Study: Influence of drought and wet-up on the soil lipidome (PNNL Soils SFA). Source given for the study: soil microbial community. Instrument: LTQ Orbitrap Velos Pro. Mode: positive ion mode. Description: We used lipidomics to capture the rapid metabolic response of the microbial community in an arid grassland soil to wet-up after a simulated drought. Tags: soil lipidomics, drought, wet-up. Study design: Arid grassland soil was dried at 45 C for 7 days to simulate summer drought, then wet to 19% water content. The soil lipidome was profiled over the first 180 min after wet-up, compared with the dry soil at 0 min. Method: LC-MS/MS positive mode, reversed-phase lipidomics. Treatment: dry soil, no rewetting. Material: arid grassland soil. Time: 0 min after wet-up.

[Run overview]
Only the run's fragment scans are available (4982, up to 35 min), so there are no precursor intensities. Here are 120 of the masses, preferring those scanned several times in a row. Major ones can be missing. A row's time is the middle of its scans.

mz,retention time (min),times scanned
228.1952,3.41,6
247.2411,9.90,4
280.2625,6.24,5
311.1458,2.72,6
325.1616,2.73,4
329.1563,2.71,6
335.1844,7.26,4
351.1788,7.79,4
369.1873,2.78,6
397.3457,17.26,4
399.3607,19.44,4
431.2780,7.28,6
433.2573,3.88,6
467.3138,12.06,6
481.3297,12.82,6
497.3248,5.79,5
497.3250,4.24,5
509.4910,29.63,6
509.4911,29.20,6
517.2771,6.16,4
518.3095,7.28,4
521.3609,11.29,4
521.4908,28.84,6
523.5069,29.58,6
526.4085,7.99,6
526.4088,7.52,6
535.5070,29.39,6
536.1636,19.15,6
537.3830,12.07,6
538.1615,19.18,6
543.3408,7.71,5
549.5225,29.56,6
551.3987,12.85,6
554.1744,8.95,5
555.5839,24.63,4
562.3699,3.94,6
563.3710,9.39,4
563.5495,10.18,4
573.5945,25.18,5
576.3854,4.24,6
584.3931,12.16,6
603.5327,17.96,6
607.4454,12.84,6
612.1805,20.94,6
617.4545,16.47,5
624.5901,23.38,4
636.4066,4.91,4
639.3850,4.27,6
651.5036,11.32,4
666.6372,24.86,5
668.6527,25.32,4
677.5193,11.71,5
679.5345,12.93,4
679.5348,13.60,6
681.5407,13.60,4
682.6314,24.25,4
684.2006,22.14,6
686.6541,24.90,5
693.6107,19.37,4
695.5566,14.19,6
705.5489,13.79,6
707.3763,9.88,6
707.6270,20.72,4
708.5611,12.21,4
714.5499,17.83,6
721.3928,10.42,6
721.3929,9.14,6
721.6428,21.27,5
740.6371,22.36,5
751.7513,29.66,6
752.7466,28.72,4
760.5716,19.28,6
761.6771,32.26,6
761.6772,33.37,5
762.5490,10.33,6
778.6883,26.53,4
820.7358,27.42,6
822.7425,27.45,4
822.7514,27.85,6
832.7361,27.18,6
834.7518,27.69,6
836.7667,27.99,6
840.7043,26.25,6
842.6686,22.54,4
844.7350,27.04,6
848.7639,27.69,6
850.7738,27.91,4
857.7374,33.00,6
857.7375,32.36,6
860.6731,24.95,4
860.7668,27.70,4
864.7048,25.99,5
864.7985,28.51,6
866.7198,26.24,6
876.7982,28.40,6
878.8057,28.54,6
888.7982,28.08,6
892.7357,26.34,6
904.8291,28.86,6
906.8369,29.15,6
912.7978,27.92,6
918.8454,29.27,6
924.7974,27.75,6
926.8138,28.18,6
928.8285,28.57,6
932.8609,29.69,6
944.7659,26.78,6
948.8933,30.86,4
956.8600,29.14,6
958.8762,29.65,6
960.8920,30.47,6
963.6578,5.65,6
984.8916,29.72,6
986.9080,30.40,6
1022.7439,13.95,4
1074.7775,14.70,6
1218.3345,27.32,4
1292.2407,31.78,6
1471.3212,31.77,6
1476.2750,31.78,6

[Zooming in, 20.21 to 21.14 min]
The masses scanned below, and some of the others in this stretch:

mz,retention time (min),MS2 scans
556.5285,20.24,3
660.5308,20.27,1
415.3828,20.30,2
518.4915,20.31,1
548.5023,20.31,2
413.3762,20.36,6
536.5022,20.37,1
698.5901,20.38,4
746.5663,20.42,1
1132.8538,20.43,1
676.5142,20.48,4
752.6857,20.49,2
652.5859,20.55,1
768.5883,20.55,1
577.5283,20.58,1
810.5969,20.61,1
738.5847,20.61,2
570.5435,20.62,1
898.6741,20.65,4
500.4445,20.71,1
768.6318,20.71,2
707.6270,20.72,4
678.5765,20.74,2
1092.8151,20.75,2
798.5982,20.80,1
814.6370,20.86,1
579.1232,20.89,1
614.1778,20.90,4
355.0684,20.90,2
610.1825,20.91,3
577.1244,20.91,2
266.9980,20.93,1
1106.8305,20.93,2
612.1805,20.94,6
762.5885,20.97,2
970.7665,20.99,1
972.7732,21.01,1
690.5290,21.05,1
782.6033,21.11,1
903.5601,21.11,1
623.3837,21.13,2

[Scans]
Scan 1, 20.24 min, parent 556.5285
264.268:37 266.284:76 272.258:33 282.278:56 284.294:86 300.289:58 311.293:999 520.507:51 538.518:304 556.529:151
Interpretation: Fragment formulas: 538.518 C34H68NO3+, 311.293 C20H39O2+, 300.289 C18H38NO2+, 284.294 C18H38NO+, 282.278 C18H36NO+, 266.284 C18H36N+. Likely formula C34H69NO4 ([M+H]+, ion C34H70NO4+).

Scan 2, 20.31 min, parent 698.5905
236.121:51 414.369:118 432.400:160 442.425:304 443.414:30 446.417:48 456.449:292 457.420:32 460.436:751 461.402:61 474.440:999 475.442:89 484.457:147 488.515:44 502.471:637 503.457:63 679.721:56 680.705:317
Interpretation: Likely formula C41H79NO7 ([M+H]+, ion C41H80NO7+). This scan alone may not settle the call.

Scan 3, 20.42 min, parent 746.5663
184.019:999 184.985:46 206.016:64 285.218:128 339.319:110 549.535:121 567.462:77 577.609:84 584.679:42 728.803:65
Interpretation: Tentative composition C41H81NO8P+. This scan alone may not settle the call. Much of the strong signal is not assigned to this ion.

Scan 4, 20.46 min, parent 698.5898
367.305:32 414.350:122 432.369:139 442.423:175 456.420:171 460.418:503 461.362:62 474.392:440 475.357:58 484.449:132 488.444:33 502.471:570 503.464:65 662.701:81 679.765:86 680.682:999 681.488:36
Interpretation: The ion is C41H80NO7+. This scan alone may not settle the call.

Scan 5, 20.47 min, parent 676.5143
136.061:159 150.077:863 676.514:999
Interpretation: Likely inorganic or metal-containing ion. This scan alone may not settle the call.

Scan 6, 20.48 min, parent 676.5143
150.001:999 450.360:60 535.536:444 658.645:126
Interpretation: Likely inorganic or metal-containing ion. This scan alone may not settle the call.

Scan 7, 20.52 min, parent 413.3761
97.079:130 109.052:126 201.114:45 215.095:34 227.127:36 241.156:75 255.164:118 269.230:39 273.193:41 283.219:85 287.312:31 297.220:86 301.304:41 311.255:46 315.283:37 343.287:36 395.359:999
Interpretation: Tentative composition C29H49O+.

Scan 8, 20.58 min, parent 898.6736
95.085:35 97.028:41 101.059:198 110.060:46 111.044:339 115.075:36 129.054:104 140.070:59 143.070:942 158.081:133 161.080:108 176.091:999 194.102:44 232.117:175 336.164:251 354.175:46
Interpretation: Small ions: 161.080 C7H13O4+, 158.081 C7H12NO3+, 143.070 C7H11O3+, 111.044 C6H7O2+, 101.059 C5H9O2+.

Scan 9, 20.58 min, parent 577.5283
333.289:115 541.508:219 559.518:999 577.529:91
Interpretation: Assigned ions: 559.518 C36H67N2O2+, 541.508 C36H65N2O+, 333.289 C21H37N2O+. Tentative composition C36H69N2O3+.
Candidates for C36H68N2O3 [M+H]+, with the chance of each: 2,3-bis(2-hydroxypentadecylamino)phenol, CCCCCCCCCCCCCC(O)CNc1cccc(O)c1NCC(O)CCCCCCCCCCCCC, p=21%; none of these, p=79%

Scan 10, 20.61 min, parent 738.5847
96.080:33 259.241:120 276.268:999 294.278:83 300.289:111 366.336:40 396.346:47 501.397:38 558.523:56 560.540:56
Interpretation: Assigned ions: 276.268 C19H34N+, 259.241 C19H31+. Likely formula C43H79NO8 ([M+H]+, ion C43H80NO8+). Class: Sphingolipids.

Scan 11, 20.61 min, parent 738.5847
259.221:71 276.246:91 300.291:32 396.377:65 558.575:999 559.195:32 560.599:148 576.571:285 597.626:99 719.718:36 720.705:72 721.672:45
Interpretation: The ion is C43H80NO8+. This scan alone may not settle the call.

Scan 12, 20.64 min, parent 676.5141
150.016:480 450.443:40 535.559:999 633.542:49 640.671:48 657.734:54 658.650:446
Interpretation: Likely inorganic or metal-containing ion.

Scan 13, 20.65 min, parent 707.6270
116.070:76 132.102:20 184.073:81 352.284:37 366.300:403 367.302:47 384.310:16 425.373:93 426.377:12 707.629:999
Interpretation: Candidate ion formulas, none certain: C43H83N2O5+ 0.80. If C43H83N2O5+: assigned product ions: 425.373 C25H49N2O3+, 366.300 C22H40NO3+, 352.284 C21H38NO3+, 132.102 C6H14NO2+, 116.070 C5H10NO2+.

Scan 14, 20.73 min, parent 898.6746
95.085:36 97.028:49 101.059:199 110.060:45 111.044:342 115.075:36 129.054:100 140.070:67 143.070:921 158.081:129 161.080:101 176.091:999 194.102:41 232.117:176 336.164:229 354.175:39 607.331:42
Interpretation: Small ions: 161.080 C7H13O4+, 158.081 C7H12NO3+, 143.070 C7H11O3+, 111.044 C6H7O2+, 101.059 C5H9O2+.

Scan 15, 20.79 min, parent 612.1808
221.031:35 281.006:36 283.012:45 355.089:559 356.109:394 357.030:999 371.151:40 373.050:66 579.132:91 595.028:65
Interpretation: Likely siloxane background ion. This scan alone may not settle the call.

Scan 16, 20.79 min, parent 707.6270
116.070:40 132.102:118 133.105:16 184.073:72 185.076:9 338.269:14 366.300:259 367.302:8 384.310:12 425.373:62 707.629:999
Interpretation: Candidate ion formulas, none certain: C43H83N2O5+ 0.79. If C43H83N2O5+: fragments: 425.373 C25H49N2O3+, 366.300 C22H40NO3+, 132.102 C6H14NO2+.

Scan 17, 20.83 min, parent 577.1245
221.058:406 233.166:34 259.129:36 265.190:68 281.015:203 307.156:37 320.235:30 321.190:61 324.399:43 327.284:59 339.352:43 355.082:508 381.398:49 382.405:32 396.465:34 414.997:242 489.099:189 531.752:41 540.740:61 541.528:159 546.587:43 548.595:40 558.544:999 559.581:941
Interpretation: Likely siloxane background ion. This scan alone may not settle the call.

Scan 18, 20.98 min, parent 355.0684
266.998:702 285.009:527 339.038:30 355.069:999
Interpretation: Likely siloxane background ion.

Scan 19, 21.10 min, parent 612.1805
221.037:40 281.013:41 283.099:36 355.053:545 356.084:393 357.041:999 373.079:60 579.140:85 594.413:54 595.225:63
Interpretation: Likely siloxane background ion. This scan alone may not settle the call.

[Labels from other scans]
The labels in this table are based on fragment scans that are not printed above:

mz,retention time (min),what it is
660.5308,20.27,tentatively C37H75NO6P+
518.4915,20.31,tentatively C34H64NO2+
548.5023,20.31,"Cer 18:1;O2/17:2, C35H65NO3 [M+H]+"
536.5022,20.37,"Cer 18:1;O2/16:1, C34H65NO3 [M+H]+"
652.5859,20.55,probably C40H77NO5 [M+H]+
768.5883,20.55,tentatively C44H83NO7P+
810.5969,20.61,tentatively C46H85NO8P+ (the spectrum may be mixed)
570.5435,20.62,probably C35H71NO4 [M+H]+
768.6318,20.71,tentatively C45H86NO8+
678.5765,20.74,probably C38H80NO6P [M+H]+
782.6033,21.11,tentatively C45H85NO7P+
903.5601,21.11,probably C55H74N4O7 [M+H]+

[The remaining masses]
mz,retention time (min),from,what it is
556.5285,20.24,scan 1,probably C34H69NO4 [M+H]+
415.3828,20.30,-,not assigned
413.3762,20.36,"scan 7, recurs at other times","tentatively C29H49O+ (perhaps background, or a peak's tail)"
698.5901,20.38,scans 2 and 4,probably C41H79NO7 [M+H]+
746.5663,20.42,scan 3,tentatively C41H81NO8P+ (the spectrum may be mixed)
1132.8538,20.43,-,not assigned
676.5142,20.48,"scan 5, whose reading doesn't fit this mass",not assigned
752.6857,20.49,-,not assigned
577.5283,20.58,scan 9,tentatively C36H69N2O3+
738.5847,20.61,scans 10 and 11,probably C43H79NO8 [M+H]+
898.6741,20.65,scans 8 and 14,not assigned
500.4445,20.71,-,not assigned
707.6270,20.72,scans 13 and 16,not assigned
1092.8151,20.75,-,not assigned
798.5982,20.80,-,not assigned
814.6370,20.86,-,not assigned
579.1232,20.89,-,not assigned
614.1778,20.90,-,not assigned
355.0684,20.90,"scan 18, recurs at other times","probably a siloxane background ion (perhaps background, or a peak's tail)"
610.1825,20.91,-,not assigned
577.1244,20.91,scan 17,probably a siloxane background ion
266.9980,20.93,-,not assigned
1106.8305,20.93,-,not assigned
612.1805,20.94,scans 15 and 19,probably a siloxane background ion
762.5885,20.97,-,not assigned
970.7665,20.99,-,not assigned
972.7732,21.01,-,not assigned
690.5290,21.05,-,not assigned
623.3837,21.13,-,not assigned